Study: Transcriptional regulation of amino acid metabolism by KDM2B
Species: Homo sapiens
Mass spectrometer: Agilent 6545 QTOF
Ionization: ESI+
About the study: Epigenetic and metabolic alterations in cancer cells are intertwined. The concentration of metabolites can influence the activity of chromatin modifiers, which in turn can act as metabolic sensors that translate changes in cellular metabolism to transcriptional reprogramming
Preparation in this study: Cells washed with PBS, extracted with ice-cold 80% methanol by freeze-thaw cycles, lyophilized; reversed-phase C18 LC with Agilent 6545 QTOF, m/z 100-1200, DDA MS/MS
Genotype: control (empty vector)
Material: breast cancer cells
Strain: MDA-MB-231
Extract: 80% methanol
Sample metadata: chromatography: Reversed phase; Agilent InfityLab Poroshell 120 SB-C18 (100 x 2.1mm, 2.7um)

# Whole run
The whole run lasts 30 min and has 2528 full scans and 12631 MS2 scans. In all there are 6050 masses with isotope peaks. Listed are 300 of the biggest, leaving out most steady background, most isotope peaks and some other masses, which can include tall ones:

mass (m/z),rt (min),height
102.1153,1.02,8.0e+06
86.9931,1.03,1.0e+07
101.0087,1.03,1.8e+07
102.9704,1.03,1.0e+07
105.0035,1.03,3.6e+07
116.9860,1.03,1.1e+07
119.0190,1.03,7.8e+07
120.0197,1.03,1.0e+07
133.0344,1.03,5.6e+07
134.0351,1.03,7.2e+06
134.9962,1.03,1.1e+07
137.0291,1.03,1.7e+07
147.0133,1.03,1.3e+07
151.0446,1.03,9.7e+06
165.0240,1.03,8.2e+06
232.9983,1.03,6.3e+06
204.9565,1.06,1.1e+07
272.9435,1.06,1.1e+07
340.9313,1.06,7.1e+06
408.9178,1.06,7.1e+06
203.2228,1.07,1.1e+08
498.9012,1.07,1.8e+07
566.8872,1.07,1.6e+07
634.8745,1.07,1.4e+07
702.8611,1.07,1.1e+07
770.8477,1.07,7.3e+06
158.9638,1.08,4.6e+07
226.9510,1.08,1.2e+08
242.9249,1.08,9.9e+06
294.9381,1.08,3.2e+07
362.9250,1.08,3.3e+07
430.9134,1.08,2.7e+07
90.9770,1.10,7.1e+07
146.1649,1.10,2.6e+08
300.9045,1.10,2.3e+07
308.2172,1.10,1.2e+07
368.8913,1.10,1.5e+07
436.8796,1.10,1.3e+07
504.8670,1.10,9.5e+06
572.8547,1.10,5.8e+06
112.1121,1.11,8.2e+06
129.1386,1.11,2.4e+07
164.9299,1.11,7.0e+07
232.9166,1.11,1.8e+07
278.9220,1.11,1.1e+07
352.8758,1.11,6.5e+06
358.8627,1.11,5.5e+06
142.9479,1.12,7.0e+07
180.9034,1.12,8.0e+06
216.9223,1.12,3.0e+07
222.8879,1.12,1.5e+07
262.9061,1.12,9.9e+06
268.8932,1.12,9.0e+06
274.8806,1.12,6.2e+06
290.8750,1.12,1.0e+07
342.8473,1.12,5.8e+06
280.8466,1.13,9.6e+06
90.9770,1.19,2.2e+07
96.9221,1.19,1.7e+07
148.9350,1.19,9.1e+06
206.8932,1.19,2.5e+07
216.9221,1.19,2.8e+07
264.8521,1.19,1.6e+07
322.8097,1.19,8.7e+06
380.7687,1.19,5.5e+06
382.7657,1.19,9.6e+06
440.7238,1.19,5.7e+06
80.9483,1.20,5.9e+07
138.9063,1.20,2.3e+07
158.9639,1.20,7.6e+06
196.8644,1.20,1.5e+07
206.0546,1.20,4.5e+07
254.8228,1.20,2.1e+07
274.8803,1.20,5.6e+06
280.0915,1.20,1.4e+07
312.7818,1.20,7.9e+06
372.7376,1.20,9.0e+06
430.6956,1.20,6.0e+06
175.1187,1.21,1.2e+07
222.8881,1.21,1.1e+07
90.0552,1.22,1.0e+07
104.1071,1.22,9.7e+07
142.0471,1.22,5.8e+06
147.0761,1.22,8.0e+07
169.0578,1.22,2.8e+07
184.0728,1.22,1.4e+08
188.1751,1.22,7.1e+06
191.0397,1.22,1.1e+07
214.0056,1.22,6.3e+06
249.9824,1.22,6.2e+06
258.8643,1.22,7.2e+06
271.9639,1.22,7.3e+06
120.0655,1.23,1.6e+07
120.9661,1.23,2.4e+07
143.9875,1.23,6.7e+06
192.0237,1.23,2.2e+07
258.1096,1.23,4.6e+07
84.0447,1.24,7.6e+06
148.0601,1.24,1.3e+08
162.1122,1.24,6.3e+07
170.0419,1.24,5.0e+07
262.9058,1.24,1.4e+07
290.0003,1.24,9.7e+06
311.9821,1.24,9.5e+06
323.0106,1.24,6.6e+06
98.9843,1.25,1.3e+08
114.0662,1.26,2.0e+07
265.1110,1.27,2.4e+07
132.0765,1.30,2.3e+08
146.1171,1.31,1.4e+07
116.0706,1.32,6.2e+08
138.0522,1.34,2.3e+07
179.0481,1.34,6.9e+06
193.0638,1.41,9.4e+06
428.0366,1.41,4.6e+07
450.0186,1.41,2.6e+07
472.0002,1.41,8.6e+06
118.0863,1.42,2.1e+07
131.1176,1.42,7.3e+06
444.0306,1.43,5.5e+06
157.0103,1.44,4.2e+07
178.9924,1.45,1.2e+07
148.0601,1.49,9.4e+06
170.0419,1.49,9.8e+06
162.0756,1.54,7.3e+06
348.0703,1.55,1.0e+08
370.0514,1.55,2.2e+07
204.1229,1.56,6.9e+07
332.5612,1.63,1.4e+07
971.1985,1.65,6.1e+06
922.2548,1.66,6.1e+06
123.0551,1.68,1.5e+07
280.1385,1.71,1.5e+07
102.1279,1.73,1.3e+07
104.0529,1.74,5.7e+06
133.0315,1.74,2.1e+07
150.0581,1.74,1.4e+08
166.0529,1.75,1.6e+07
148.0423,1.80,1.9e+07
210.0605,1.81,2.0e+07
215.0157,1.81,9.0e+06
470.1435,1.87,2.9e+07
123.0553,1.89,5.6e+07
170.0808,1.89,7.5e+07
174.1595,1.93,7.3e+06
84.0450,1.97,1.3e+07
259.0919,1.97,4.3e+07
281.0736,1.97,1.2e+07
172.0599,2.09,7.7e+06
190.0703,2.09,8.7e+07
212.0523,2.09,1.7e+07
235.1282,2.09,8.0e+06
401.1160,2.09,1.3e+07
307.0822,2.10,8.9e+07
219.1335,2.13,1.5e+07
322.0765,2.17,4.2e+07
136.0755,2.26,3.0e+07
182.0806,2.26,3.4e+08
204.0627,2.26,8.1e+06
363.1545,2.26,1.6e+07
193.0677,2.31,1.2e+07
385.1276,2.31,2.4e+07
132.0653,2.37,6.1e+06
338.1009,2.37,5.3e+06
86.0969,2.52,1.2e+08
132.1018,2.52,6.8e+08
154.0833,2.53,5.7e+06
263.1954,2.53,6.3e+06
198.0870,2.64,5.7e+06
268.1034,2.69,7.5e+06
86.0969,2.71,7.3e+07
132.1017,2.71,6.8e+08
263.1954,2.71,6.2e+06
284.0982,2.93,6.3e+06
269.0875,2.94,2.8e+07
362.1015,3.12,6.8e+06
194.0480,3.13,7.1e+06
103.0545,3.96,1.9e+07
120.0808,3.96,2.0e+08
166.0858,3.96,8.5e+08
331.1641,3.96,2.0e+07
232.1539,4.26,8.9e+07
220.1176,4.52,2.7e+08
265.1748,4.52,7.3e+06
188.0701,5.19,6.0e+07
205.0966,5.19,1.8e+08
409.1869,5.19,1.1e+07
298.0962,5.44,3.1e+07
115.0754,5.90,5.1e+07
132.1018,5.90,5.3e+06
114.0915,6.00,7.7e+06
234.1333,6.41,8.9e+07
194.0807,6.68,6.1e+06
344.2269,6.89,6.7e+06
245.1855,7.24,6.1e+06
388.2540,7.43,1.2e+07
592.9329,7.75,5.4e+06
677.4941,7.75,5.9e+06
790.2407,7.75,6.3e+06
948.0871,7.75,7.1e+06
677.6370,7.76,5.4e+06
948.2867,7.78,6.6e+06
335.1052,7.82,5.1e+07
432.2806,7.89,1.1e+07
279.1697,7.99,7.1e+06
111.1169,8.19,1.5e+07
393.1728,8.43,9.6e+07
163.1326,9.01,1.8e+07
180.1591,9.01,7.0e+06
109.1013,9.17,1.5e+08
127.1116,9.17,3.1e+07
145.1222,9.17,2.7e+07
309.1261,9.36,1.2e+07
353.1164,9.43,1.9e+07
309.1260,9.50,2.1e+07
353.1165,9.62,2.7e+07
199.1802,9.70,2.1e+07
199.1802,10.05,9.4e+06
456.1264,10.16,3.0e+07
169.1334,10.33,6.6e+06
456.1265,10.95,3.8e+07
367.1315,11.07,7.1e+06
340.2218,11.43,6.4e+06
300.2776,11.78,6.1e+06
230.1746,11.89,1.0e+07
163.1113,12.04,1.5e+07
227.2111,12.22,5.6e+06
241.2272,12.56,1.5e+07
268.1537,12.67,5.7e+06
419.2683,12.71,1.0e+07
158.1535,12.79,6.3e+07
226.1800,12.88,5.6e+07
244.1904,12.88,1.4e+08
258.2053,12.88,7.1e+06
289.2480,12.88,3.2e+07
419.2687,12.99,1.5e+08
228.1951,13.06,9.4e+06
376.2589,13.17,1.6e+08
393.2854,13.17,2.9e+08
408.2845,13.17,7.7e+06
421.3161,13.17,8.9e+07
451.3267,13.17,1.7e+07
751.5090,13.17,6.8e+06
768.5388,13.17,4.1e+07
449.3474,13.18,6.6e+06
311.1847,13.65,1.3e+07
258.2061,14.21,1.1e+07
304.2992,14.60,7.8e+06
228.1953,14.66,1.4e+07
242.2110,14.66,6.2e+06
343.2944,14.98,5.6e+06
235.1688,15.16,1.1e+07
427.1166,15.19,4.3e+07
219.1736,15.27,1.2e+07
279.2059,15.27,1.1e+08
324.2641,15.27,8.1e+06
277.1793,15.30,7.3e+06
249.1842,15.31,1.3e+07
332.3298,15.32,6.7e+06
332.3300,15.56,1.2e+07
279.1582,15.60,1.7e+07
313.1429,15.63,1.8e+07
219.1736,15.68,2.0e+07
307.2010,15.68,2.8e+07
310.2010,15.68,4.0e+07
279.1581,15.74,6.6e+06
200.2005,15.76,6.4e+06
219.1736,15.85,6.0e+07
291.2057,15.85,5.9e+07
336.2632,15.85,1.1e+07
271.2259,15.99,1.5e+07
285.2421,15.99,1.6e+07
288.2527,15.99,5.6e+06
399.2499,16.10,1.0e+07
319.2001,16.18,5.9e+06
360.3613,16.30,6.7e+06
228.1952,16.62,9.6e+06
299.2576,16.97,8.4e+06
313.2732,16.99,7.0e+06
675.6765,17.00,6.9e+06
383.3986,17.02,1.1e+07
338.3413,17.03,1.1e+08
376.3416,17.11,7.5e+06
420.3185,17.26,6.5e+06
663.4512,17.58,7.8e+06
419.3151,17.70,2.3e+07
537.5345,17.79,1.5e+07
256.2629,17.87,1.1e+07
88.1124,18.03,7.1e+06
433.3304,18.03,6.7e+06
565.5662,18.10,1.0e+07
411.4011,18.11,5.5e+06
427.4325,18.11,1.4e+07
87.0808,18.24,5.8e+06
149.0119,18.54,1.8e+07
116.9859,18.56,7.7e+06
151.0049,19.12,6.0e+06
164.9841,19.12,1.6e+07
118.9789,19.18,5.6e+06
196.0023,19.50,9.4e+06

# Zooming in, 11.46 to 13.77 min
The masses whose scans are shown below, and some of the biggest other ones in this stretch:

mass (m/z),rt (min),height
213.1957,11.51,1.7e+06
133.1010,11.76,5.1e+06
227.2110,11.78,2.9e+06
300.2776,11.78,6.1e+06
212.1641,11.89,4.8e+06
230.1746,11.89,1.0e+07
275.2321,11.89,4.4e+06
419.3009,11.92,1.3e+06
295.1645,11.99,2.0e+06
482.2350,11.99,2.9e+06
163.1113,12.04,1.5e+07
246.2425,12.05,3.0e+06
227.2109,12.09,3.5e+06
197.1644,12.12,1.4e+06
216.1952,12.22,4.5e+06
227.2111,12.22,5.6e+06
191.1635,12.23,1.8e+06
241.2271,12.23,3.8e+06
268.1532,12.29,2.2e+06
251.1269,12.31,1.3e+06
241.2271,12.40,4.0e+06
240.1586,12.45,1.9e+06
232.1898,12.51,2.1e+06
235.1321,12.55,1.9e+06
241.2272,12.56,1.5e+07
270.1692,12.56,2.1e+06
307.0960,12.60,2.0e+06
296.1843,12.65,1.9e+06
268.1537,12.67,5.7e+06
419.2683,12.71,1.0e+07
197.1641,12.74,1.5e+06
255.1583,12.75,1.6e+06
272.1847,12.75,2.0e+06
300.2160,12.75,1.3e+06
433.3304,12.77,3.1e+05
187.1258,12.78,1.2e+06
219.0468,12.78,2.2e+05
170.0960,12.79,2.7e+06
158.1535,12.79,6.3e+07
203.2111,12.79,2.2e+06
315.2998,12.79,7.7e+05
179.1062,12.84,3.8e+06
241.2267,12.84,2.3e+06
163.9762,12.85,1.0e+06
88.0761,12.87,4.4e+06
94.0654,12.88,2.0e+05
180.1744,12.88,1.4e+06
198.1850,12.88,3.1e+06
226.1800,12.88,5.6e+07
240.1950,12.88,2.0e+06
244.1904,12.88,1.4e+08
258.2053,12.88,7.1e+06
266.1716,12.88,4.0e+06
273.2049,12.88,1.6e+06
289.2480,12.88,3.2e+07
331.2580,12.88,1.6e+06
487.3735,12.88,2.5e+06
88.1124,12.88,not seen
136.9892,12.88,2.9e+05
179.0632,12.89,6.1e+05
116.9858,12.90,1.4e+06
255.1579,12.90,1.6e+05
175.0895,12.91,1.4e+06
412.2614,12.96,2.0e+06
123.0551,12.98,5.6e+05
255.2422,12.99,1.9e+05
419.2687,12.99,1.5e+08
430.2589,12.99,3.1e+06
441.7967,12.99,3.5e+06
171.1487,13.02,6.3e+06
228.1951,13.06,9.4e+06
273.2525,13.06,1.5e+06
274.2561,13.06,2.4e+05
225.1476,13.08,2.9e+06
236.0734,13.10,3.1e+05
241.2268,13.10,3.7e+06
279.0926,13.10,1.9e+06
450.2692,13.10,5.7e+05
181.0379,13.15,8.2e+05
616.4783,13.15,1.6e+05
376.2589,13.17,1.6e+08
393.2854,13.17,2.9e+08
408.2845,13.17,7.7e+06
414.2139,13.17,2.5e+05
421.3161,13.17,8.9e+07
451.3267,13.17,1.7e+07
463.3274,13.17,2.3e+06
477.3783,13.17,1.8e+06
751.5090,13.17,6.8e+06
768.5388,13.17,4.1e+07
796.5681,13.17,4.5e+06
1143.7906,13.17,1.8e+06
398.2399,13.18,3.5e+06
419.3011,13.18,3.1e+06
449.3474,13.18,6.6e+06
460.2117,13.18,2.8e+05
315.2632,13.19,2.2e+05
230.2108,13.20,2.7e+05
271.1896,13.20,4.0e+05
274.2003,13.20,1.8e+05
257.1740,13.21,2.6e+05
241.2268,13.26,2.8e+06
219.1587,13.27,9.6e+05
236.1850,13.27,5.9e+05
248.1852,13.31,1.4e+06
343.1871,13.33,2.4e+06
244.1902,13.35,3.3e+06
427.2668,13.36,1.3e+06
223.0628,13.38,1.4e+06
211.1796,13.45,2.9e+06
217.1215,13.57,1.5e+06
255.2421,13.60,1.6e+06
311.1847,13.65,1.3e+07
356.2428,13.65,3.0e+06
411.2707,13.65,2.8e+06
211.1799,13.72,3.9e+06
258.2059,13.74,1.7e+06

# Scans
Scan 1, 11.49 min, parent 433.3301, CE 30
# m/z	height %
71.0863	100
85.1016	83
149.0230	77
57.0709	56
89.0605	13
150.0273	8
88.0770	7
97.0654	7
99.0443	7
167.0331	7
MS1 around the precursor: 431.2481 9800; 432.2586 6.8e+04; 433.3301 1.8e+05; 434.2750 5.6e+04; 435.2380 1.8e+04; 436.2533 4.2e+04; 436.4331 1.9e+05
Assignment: C27H45O4+; most likely C27H44O4 as [M+H]+. No structure assigned.
Structure candidates for C27H44O4 [M+H]+, most likely first: CC(C)CCCCCCCOC(=O)c1ccccc1C(=O)OCCCCCCC(C)C 14%; 2-O-decyl 1-O-nonyl benzene-1,2-dicarboxylate, CCCCCCCCCCOC(=O)c1ccccc1C(=O)OCCCCCCCCC 9%; none of these 77%
Annotated peaks: 57.0709 C4H9+; 71.0863 C5H11+; 85.1016 C6H13+; 97.0654 C6H9O+; 99.0443 C5H7O2+; 149.0230 C8H5O3+

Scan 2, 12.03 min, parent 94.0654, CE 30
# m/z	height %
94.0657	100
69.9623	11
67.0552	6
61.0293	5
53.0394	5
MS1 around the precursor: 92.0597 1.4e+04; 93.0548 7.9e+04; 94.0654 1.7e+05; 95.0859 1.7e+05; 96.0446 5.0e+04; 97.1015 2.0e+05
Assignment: Best ion formula, uncertain: C6H8N+.

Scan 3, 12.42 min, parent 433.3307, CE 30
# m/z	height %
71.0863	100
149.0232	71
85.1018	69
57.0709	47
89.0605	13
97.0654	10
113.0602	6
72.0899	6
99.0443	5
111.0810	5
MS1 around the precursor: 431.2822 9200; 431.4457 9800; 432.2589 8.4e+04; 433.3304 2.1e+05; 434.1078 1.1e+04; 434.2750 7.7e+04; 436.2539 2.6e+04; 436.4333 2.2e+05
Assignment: Ion formula C27H45O4+; adduct and structure open.
Annotated peaks: 57.0709 C4H9+; 71.0863 C5H11+; 85.1018 C6H13+; 97.0654 C6H9O+; 99.0443 C5H7O2+; 111.0810 C7H11O+; 113.0602 C6H9O2+; 149.0232 C8H5O3+

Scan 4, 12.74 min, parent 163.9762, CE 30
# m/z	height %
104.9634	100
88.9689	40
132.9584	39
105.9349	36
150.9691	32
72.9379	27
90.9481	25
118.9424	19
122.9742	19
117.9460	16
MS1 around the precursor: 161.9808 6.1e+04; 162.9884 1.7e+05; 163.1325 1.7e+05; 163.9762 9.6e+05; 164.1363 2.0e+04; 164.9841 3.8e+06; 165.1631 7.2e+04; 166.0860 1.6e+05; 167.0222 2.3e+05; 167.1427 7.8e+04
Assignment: Reads as inorganic or metal-containing ion.

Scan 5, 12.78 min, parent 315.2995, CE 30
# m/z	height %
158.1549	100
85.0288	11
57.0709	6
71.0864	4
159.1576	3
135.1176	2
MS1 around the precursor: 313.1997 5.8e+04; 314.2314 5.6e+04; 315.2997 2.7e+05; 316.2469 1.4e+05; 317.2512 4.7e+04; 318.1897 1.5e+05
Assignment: Ion formula C18H39N2O2+; adduct and structure open.
Annotated peaks: 57.0709 C4H9+; 71.0864 C5H11+; 85.0288 C4H5O2+; 158.1549 C9H20NO+

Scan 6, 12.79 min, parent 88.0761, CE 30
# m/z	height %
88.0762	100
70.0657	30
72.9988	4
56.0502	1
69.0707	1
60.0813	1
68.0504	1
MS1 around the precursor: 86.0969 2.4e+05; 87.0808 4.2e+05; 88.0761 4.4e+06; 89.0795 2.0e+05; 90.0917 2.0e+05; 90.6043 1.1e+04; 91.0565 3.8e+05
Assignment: Ion formula C4H10NO+; adduct and structure open.
Structure candidates, most likely first: Diethanolamine, OCCNCCO as [M+H-H2O]+ 28%; 1,2-dimethylaziridin-2-ol, CN1CC1(C)O as [M+H]+ 5%; 2-(1-Aziridinyl)ethanol, OCCN1CC1 as [M+H]+ 4%; none of these 63%
Annotated peaks: 56.0502 C3H6N+ (CH4O lost); 70.0657 C4H8N+ (H2O lost); 88.0762 C4H10NO+ (precursor)

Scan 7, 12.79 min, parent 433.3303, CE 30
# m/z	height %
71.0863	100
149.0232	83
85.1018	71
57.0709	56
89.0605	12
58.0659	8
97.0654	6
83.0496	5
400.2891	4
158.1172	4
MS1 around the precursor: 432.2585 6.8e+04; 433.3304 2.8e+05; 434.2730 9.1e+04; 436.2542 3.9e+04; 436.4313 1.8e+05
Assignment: C27H45O4+; most likely C27H44O4 as [M+H]+. No structure assigned. Class: Benzene and substituted derivatives.
Structure candidates for C27H44O4 [M+H]+, most likely first: CC(C)CCCCCCCOC(=O)c1ccccc1C(=O)OCCCCCCC(C)C 14%; 2-O-decyl 1-O-nonyl benzene-1,2-dicarboxylate, CCCCCCCCCCOC(=O)c1ccccc1C(=O)OCCCCCCCCC 9%; none of these 77%
Annotated peaks: 57.0709 C4H9+; 71.0863 C5H11+; 83.0496 C5H7O+; 85.1018 C6H13+; 97.0654 C6H9O+; 149.0232 C8H5O3+

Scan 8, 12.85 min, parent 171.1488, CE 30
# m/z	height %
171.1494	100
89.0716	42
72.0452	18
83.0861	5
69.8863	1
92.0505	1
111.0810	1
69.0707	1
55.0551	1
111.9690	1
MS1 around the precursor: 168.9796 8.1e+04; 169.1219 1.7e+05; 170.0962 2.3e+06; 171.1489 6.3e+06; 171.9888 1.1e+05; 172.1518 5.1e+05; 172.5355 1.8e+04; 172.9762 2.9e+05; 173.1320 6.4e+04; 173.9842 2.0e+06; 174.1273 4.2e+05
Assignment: Tentatively 3-Cyclohexyl-1,1-dimethylurea, CN(C)C(=O)NC1CCCCC1 (C9H18N2O, [M+H]+).
Structure candidates for C9H18N2O [M+H]+, most likely first: 3-Cyclohexyl-1,1-dimethylurea, CN(C)C(=O)NC1CCCCC1 66%; none of these 34%
Annotated peaks: 72.0452 C3H6NO+ (C6H13N lost); 83.0861 C6H11+ (C3H8N2O lost); 89.0716 C3H9N2O+ (C6H10 lost); 171.1494 C9H19N2O+ (precursor)

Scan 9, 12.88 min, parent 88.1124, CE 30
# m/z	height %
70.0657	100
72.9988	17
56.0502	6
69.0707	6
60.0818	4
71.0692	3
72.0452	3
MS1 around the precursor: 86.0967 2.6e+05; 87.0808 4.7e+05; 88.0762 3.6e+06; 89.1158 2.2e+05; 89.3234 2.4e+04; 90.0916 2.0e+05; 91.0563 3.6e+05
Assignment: No confident match or formula.

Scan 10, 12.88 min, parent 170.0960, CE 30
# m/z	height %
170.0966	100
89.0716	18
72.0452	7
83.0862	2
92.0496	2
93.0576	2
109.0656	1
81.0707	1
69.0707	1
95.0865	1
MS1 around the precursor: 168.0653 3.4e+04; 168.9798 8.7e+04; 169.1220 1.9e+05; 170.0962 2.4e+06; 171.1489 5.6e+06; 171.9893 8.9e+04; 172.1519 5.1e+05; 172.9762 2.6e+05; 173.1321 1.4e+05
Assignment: Ion formula C12H12N+; adduct and structure open. Possibly formed in the source.

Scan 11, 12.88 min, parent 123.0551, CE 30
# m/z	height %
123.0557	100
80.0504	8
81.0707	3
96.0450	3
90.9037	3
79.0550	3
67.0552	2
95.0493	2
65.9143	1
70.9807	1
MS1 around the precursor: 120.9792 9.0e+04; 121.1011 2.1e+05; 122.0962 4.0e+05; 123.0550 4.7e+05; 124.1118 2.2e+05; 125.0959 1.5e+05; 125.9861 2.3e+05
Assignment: Likely Nicotinamide, NC(=O)c1cccnc1 or a close isomer (C6H6N2O, [M+H]+).
Structure candidates for C6H6N2O [M+H]+, most likely first: Nicotinamide, NC(=O)c1cccnc1 43%; Isonicotinamide, NC(=O)c1ccncc1 5%; none of these 52%
Annotated peaks: 67.0552 C5H7+ (CN2O lost); 80.0504 C5H6N+ (HNCO lost); 96.0450 C5H6NO+ (HCN lost); 123.0557 C6H7N2O+ (precursor)

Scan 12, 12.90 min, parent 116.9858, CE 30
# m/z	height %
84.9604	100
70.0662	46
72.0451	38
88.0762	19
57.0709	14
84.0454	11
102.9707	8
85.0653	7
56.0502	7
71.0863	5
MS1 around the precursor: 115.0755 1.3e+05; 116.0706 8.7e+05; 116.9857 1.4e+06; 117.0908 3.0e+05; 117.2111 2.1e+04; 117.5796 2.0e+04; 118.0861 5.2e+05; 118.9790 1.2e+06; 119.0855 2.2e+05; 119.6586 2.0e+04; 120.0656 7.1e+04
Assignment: Precursor loses CH4O to 84.9604.

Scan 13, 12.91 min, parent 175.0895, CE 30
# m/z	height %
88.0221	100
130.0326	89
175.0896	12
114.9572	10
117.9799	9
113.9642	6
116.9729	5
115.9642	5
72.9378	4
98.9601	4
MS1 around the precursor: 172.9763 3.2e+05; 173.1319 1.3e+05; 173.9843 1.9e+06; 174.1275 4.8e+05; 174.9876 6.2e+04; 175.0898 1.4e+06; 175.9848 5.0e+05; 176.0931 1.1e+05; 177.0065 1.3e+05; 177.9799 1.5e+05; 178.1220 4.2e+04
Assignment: C7H15N2OS+; most likely C7H14N2OS as [M+H]+. No structure assigned.
Structure candidates for C7H14N2OS [M+H]+, most likely first: N,N-dimethylmorpholine-4-carbothioamide, CN(C)C(=S)N1CCOCC1 37%; none of these 63%
Annotated peaks: 88.0221 C3H6NS+ (C4H9NO lost); 130.0326 C5H8NOS+ (C2H7N lost); 175.0896 C7H15N2OS+ (precursor)

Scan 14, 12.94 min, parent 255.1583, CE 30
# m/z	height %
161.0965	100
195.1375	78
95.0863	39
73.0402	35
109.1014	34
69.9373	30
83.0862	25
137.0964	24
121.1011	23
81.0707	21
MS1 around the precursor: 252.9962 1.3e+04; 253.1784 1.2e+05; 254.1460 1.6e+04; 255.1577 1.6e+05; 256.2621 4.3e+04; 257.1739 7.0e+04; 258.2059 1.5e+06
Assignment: C14H23O4+; most likely C14H22O4 as [M+H]+. No structure assigned.
Annotated peaks: 81.0707 C6H9+; 83.0862 C6H11+; 95.0863 C7H11+; 109.1014 C8H13+; 121.1011 C9H13+; 137.0964 C9H13O+; 161.0965 C11H13O+

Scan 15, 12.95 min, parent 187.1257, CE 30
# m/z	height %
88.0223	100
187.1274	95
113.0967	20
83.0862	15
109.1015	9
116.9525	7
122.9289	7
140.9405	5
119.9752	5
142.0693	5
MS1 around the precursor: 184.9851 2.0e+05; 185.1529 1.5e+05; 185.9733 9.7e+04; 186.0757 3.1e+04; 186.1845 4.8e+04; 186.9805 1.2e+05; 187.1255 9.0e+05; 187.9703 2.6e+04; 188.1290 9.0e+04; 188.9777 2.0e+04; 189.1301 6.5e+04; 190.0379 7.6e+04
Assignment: Tentatively 3-cyclohexyl-1,1-dimethylthiourea, CN(C)C(=S)NC1CCCCC1 (C9H18N2S, [M+H]+).
Structure candidates for C9H18N2S [M+H]+, most likely first: 3-cyclohexyl-1,1-dimethylthiourea, CN(C)C(=S)NC1CCCCC1 60%; none of these 40%
Annotated peaks: 83.0862 C6H11+; 88.0223 C3H6NS+ (C6H13N lost); 109.1015 C8H13+ (CH6N2S lost); 142.0693 C7H12NS+ (C2H7N lost); 187.1274 C9H19N2S+ (precursor)

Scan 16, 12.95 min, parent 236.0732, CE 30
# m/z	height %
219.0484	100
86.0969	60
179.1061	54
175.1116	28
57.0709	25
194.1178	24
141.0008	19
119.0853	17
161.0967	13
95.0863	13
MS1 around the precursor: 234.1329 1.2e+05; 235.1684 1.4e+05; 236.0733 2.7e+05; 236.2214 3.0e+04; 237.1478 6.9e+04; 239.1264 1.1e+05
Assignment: Tentatively Diphenylsulfone, O=S(=O)(c1ccccc1)c1ccccc1 (C12H10O2S, [M+NH4]+).

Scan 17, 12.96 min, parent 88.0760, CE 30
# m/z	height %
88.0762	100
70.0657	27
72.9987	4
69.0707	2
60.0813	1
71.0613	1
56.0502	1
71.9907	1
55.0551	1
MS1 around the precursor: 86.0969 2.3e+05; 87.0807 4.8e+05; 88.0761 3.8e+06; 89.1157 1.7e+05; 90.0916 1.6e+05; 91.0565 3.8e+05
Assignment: Ion formula C4H10NO+; adduct and structure open.
Structure candidates, most likely first: Diethanolamine, OCCNCCO as [M+H-H2O]+ 28%; 1,2-dimethylaziridin-2-ol, CN1CC1(C)O as [M+H]+ 5%; 2-(1-Aziridinyl)ethanol, OCCN1CC1 as [M+H]+ 4%; none of these 63%
Annotated peaks: 60.0813 C3H10N+ (CO lost); 70.0657 C4H8N+ (H2O lost); 88.0762 C4H10NO+ (precursor)

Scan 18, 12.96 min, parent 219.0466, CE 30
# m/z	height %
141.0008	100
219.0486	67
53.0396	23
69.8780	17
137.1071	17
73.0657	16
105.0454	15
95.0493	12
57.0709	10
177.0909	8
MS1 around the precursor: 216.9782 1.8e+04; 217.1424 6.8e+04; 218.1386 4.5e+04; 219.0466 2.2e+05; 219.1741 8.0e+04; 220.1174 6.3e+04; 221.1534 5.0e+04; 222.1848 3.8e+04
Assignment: Best ion formula, uncertain: C12H11O2S+. This ion alone may not settle the call.
Annotated peaks: 53.0396 C4H5+; 95.0493 C6H7O+; 141.0008 C6H5O2S+ (C6H6 lost); 219.0486 C12H11O2S+ (precursor)

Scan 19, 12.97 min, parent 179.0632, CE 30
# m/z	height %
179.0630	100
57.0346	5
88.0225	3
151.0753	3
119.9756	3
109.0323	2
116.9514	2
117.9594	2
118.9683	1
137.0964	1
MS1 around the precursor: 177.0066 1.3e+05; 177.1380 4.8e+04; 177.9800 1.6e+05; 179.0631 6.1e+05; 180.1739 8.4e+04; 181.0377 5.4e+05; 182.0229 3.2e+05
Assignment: Unknown.

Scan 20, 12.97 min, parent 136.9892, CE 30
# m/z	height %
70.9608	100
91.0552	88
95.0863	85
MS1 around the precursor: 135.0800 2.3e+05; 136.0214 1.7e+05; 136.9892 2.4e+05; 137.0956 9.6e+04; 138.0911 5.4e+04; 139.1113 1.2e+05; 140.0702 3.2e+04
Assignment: Likely iron adduct ion: FeC2H9O3+. A better scan would help confirm this.

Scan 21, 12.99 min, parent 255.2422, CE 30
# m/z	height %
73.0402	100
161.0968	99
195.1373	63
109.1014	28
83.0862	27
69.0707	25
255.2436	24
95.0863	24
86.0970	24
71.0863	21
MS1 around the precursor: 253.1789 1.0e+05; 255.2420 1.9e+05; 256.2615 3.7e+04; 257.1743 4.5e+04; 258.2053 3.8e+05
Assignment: Best ion formula, uncertain: C15H31N2O+. This spectrum alone may not be enough to confirm it.
Annotated peaks: 69.0707 C5H9+; 71.0863 C5H11+; 73.0402 C2H5N2O+; 83.0862 C6H11+; 86.0970 C5H12N+; 95.0863 C7H11+; 109.1014 C8H13+; 255.2436 C15H31N2O+ (precursor)

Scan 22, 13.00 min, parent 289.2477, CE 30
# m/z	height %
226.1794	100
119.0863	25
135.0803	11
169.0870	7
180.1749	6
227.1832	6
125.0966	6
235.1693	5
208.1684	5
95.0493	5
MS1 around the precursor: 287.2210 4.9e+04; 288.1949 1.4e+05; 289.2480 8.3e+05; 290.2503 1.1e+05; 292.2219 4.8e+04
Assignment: Not annotated.

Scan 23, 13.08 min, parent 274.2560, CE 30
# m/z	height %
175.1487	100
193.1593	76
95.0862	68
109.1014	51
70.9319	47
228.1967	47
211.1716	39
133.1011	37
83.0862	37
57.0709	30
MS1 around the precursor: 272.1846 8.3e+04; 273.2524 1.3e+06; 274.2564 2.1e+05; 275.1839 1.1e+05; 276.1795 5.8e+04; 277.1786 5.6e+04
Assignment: Unknown.

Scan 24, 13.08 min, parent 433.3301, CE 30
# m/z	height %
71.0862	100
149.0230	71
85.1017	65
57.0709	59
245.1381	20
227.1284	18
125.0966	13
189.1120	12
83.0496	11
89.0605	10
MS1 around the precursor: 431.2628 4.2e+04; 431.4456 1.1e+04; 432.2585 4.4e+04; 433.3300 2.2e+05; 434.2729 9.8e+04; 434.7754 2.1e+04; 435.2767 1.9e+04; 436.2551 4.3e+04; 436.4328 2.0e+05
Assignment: C27H45O4+; most likely C27H44O4 as [M+H]+. No structure assigned.
Structure candidates for C27H44O4 [M+H]+, most likely first: CC(C)CCCCCCCOC(=O)c1ccccc1C(=O)OCCCCCCC(C)C 14%; 2-O-decyl 1-O-nonyl benzene-1,2-dicarboxylate, CCCCCCCCCCOC(=O)c1ccccc1C(=O)OCCCCCCCCC 9%; none of these 77%
Annotated peaks: 57.0709 C4H9+; 71.0862 C5H11+; 83.0496 C5H7O+; 85.1017 C6H13+; 125.0966 C8H13O+; 149.0230 C8H5O3+; 189.1120 C9H17O4+; 227.1284 C12H19O4+

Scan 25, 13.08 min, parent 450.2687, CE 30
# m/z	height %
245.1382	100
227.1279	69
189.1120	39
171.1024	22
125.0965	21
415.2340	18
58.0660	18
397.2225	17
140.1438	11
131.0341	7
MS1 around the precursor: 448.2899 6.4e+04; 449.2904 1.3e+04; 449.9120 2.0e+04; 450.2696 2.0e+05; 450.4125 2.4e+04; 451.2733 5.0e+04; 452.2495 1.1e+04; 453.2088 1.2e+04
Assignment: Best ion formula, uncertain: C21H40NO9+.
Annotated peaks: 125.0965 C8H13O+; 131.0341 C5H7O4+; 171.1024 C9H15O3+; 189.1120 C9H17O4+; 227.1279 C12H19O4+; 245.1382 C12H21O5+; 397.2225 C21H33O7+ (2 H2O + NH3 lost); 415.2340 C21H35O8+ (H2O + NH3 lost)

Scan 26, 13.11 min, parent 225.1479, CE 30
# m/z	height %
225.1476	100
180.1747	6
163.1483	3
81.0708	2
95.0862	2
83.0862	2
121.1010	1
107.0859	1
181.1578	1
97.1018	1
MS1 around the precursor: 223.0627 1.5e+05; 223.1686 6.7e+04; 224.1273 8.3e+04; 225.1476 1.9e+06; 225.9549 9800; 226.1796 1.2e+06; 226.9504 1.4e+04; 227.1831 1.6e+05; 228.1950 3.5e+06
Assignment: Small ions: 163.1483 C12H19+, 121.1010 C9H13+, 107.0859 C8H11+, 97.1018 C7H13+, 95.0862 C7H11+, 83.0862 C6H11+.

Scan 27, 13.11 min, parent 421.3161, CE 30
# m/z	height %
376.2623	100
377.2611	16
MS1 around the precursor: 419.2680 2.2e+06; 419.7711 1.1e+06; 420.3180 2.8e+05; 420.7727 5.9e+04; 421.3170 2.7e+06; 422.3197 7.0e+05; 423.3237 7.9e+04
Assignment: Best ion formula, uncertain: C23H41N4O3+.

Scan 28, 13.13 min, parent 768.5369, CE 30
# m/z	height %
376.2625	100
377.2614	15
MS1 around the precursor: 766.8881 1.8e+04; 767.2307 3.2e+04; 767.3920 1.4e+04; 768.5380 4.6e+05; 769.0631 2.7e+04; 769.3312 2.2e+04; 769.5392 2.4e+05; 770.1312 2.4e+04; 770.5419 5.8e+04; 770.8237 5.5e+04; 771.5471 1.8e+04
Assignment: Tentatively CC(C)(C)C(=O)Nc1cc(NC(=O)C(C)(C)C)cc(NC(=O)C(C)(C)C)c1 (C21H33N3O3, [2M+NH4]+). This ion alone may not settle the call.
Annotated peaks: 377.2614 C25H33N2O+

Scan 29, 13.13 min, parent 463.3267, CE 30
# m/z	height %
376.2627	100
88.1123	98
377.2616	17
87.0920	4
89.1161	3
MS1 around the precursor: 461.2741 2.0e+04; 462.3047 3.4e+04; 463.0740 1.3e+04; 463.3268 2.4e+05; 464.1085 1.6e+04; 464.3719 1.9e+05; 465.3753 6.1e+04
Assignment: Ranked ion formulas (unconfirmed): C25H43N4O4+ 0.39. Small ions: 88.1123 C5H14N+.

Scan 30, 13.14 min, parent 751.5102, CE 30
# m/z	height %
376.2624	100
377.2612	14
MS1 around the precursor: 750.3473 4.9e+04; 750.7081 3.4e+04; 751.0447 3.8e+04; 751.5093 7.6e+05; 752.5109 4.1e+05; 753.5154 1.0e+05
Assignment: [2M+H]+ of C21H33N3O3, probably CC(C)(C)C(=O)Nc1cc(NC(=O)C(C)(C)C)cc(NC(=O)C(C)(C)C)c1. This ion alone may not settle the call.
Annotated peaks: 377.2612 C25H33N2O+

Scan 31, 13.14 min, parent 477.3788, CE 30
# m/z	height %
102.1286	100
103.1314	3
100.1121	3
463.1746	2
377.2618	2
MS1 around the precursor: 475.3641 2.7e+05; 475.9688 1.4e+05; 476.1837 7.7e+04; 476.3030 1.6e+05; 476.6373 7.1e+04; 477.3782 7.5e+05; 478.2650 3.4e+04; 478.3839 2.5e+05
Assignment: Ranked ion formulas (unconfirmed): C27H49N4O3+ 0.69. The first would be C27H48N4O3 as [M+H]+. Small ions: 102.1286 C6H16N+.

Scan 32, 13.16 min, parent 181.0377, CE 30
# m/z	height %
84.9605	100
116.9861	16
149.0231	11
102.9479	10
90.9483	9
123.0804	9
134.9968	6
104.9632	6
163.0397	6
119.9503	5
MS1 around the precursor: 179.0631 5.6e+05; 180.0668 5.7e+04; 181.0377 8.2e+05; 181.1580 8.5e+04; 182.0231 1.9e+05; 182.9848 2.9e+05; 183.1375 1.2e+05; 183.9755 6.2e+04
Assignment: Reads as metal adduct ion.

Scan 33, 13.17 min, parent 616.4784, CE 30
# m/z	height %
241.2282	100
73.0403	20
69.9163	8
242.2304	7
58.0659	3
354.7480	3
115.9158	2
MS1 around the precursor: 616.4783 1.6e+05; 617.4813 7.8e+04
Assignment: Ranked ion formulas (unconfirmed): C35H62N5O4+ 0.16. Small ions: 73.0403 C2H5N2O+.

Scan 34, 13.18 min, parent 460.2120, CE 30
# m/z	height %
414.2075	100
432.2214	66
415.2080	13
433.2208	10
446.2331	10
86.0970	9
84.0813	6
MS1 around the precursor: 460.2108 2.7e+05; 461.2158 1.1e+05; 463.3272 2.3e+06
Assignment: Small ions: 86.0970 C5H12N+, 84.0813 C5H10N+.

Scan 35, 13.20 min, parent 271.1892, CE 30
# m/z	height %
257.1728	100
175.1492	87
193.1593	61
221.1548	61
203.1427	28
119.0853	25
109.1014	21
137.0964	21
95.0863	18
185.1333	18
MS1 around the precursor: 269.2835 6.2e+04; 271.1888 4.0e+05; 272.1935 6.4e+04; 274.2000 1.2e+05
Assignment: Ion formula C15H27O4+; adduct and structure open.
Annotated peaks: 95.0863 C7H11+; 109.1014 C8H13+; 119.0853 C9H11+; 137.0964 C9H13O+; 175.1492 C13H19+; 185.1333 C14H17+; 193.1593 C13H21O+ (C2H6O3 lost); 221.1548 C14H21O2+

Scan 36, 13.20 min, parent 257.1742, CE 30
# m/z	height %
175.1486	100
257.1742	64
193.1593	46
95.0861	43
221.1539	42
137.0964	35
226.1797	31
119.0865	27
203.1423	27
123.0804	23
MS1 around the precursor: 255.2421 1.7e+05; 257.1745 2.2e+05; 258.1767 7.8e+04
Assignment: Tentatively the lipid FA 14:2;O2 (C14H24O4, [M+H]+).
Annotated peaks: 95.0861 C7H11+; 119.0865 C9H11+; 123.0804 C8H11O+; 137.0964 C9H13O+; 175.1486 C13H19+; 193.1593 C13H21O+ (CH2O2 + H2O lost); 221.1539 C14H21O2+ (2 H2O lost); 257.1742 C14H25O4+ (precursor)

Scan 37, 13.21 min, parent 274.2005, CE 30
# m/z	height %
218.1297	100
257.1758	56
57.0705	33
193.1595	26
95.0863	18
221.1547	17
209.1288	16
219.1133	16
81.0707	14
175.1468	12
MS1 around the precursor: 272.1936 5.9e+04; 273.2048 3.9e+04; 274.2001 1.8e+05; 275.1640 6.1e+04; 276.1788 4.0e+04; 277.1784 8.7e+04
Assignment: Comes out with scan 36, and together they fit one molecule, C14H24O4, as [M+H]+ there and [M+NH4]+ here. The ion is then C14H28NO4+.
Annotated peaks: 57.0705 C4H9+; 81.0707 C6H9+; 95.0863 C7H11+; 193.1595 C13H21O+; 221.1547 C14H21O2+ (2 H2O + NH3 lost); 257.1758 C14H25O4+ (NH3 lost)

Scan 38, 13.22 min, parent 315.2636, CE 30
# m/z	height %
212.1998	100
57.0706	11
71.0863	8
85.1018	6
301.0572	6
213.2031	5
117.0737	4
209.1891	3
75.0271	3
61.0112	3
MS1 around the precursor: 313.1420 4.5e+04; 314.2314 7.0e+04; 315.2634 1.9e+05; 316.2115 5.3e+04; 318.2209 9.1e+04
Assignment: Ion formula C17H35N2O3+; adduct and structure open. A better scan would help confirm this.

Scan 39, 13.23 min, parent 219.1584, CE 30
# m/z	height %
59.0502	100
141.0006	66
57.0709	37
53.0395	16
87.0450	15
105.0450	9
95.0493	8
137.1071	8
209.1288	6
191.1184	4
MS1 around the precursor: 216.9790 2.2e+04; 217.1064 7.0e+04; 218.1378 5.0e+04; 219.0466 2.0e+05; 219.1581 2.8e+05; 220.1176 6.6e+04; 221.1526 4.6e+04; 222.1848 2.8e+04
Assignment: Best ion formula, uncertain: C11H23O4+. This ion alone may not settle the call.
Annotated peaks: 53.0395 C4H5+; 57.0709 C4H9+; 59.0502 C3H7O+; 87.0450 C4H7O2+; 95.0493 C6H7O+

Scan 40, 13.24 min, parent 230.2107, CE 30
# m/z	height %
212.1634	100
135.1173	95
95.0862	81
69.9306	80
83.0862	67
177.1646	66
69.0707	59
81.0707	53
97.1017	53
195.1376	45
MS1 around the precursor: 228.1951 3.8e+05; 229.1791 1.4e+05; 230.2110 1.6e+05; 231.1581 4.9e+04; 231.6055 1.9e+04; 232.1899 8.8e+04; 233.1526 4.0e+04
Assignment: Ion formula C13H28NO2+; adduct and structure open.
Annotated peaks: 69.0707 C5H9+; 81.0707 C6H9+; 83.0862 C6H11+; 95.0862 C7H11+; 97.1017 C7H13+; 135.1173 C10H15+; 177.1646 C13H21+ (2 H2O + NH3 lost)

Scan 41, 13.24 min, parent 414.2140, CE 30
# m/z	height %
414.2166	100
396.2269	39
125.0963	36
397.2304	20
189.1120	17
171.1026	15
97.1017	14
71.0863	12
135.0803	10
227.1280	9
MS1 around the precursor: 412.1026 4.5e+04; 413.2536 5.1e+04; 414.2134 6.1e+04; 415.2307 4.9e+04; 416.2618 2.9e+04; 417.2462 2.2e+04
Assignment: Elutes with scan 30, and together they fit one molecule, C21H33N3O3, as [2M+H]+ there and [M+K]+ here. The ion is then C21H33KN3O3+.
Annotated peaks: 71.0863 C5H11+; 97.1017 C7H13+; 125.0963 C8H13O+; 135.0803 C9H11O+; 171.1026 C9H15O3+; 414.2166 C21H33KN3O3+ (precursor)

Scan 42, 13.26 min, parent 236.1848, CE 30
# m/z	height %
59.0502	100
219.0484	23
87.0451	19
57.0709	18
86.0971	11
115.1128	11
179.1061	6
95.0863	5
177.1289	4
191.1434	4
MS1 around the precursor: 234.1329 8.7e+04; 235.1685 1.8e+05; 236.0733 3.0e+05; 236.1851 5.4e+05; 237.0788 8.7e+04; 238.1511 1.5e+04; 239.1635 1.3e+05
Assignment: Ion formula C11H26NO4+; adduct and structure open. This ion alone may not settle the call.
Annotated peaks: 57.0709 C4H9+; 59.0502 C3H7O+; 87.0451 C4H7O2+; 95.0863 C7H11+; 115.1128 C7H15O+

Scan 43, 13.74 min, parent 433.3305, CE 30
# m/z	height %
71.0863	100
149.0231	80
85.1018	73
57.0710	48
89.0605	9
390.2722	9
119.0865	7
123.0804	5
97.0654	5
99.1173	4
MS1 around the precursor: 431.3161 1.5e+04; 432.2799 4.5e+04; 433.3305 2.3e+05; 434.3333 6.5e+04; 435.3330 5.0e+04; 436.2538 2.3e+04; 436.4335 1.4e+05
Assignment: C27H45O4+; most likely C27H44O4 as [M+H]+. No structure assigned. Class: Benzene and substituted derivatives.
Structure candidates for C27H44O4 [M+H]+, most likely first: CC(C)CCCCCCCOC(=O)c1ccccc1C(=O)OCCCCCCC(C)C 14%; 2-O-decyl 1-O-nonyl benzene-1,2-dicarboxylate, CCCCCCCCCCOC(=O)c1ccccc1C(=O)OCCCCCCCCC 9%; none of these 77%
Annotated peaks: 57.0710 C4H9+; 71.0863 C5H11+; 85.1018 C6H13+; 97.0654 C6H9O+; 99.1173 C7H15+; 119.0865 C9H11+; 123.0804 C8H11O+; 149.0231 C8H5O3+

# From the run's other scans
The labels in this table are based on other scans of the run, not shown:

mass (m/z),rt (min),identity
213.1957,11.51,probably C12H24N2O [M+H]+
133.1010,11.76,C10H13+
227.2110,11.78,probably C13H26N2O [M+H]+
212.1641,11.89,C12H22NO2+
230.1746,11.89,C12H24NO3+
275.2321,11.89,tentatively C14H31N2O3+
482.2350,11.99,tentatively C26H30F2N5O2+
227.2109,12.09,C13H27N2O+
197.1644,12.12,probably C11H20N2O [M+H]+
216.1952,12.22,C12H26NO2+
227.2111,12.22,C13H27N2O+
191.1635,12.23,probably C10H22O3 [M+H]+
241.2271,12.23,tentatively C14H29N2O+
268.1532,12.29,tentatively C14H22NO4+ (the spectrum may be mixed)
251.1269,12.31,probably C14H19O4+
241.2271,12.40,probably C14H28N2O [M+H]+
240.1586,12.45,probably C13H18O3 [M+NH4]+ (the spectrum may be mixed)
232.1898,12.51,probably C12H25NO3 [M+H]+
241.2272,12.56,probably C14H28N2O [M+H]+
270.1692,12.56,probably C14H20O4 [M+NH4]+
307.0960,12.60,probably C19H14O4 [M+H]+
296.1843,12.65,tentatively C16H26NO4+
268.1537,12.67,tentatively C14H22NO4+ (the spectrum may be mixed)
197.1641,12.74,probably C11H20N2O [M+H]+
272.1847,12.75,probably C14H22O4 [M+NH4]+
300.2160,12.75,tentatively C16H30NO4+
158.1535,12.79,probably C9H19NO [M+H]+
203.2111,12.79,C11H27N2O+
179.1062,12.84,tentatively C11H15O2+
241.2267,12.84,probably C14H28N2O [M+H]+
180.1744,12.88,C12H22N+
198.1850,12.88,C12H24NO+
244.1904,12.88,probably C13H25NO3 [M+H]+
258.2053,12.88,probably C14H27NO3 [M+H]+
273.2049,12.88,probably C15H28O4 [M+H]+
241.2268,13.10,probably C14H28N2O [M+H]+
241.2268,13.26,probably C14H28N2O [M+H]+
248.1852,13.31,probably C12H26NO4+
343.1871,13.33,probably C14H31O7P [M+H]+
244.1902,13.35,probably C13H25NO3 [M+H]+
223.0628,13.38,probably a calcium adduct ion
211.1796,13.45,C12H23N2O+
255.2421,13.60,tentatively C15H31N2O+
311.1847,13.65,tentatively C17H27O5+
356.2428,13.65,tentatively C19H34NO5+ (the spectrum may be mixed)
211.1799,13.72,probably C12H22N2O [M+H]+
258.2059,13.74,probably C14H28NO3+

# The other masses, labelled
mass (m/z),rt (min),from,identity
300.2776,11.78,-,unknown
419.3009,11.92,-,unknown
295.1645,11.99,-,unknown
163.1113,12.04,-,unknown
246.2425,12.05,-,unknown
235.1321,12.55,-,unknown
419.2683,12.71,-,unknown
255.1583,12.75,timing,probably [M+H]+ of the molecule that gives 272.1847 (C14H22O4)
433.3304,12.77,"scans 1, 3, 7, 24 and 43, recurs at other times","probably C27H44O4 [M+H]+ (perhaps background, or a peak's tail)"
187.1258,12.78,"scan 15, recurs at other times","tentatively 3-cyclohexyl-1,1-dimethylthiourea, C9H18N2S [M+H]+ (perhaps background, or a peak's tail)"
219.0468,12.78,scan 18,tentatively C12H11O2S+
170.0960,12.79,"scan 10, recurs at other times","probably C12H12N+ (perhaps background, or a peak's tail)"
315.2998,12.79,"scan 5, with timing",probably [2M+H]+ of the molecule that gives 158.1535 (C9H19NO)
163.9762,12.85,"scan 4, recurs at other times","probably an inorganic or metal-containing ion (perhaps background, or a peak's tail)"
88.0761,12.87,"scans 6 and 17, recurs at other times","C4H10NO+ (perhaps background, or a peak's tail)"
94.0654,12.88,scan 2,tentatively C6H8N+
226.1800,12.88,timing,probably [M+H-H2O]+ of the molecule that gives 244.1904 (C13H25NO3)
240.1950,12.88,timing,probably [M+H-H2O]+ of the molecule that gives 258.2053 (C14H27NO3)
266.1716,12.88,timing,probably [M+Na]+ of the molecule that gives 244.1904 (C13H25NO3)
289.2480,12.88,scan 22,unknown
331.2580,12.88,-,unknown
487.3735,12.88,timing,probably [2M+H]+ of the molecule that gives 244.1904 (C13H25NO3)
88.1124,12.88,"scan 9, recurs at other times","unknown (perhaps background, or a peak's tail)"
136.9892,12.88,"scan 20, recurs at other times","probably an iron adduct ion (perhaps background, or a peak's tail)"
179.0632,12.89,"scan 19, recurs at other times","unknown (perhaps background, or a peak's tail)"
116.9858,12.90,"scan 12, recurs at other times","unknown (perhaps background, or a peak's tail)"
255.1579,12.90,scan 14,probably C14H22O4 [M+H]+
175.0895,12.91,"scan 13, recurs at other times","probably C7H14N2OS [M+H]+ (perhaps background, or a peak's tail)"
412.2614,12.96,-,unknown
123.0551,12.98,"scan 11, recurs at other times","likely Nicotinamide or an isomer, C6H6N2O [M+H]+ (perhaps background, or a peak's tail)"
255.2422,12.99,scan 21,tentatively C15H31N2O+
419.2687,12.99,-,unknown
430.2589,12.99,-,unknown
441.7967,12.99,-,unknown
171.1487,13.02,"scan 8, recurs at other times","tentatively 3-Cyclohexyl-1,1-dimethylurea, C9H18N2O [M+H]+ (perhaps background, or a peak's tail)"
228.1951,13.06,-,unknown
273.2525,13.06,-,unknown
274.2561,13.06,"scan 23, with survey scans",probably an isotope peak of 273.2525
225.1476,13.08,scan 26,unknown
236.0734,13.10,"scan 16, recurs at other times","tentatively Diphenylsulfone, C12H10O2S [M+NH4]+, usually a lab contaminant (perhaps background, or a peak's tail)"
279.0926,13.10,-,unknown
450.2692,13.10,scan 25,tentatively C21H40NO9+
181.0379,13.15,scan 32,probably a metal adduct ion
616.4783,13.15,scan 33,unknown
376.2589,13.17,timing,"probably [M+H]+ of the molecule that gives 751.5090 (C21H33N3O3), usually a lab contaminant"
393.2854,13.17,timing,"probably [M+NH4]+ of the molecule that gives 751.5090 (C21H33N3O3), usually a lab contaminant"
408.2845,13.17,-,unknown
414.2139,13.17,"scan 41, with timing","probably [M+K]+ of the molecule that gives 751.5090 (C21H33N3O3), usually a lab contaminant"
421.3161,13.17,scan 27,tentatively C23H41N4O3+
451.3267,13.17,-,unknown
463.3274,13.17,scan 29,unknown
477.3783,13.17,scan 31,unknown
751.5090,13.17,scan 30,"likely CC(C)(C)C(=O)Nc1cc(NC(=O)C(C)(C)C)cc(NC(=O)C(C)(C)C)c1, C21H33N3O3 [2M+H]+, usually a lab contaminant"
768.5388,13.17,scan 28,"tentatively CC(C)(C)C(=O)Nc1cc(NC(=O)C(C)(C)C)cc(NC(=O)C(C)(C)C)c1, C21H33N3O3 [2M+NH4]+, usually a lab contaminant"
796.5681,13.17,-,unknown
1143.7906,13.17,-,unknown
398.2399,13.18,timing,"probably [M+Na]+ of the molecule that gives 751.5090 (C21H33N3O3), usually a lab contaminant"
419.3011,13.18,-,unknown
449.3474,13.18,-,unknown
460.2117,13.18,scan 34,unknown
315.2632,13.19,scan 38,probably C17H35N2O3+
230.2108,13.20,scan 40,C13H28NO2+
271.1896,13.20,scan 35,C15H27O4+
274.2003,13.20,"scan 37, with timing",probably [M+NH4]+ of the molecule that gives 257.1740 (tentatively FA 14:2;O2)
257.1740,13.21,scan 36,"tentatively FA 14:2;O2, C14H24O4 [M+H]+"
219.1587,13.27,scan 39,tentatively C11H23O4+
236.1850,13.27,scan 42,probably C11H26NO4+
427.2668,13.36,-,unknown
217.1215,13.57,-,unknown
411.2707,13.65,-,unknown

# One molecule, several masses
- At 12.75 min, 2 masses probably come from one molecule, C14H22O4: 272.1847 [M+NH4]+ and 255.1583 [M+H]+.
- At 12.79 min, 2 masses probably come from one molecule, C9H19NO: 158.1535 [M+H]+ and 315.2998 [2M+H]+.
- At 12.88 min, 4 masses probably come from one molecule, C13H25NO3: 244.1904 [M+H]+, 266.1716 [M+Na]+, 226.1800 [M+H-H2O]+ and 487.3735 [2M+H]+.
- At 12.88 min, 2 masses probably come from one molecule, C14H27NO3: 258.2053 [M+H]+ and 240.1950 [M+H-H2O]+.
- At 13.17 min, 5 masses probably come from one molecule, likely CC(C)(C)C(=O)Nc1cc(NC(=O)C(C)(C)C)cc(NC(=O)C(C)(C)C)c1 (C21H33N3O3), usually a lab contaminant: 751.5090 [2M+H]+, 376.2589 [M+H]+, 398.2399 [M+Na]+, 393.2854 [M+NH4]+ and 414.2139 [M+K]+.
- At 13.21 min, 2 masses probably come from one molecule, tentatively FA 14:2;O2 (C14H24O4): 257.1740 [M+H]+ and 274.2003 [M+NH4]+.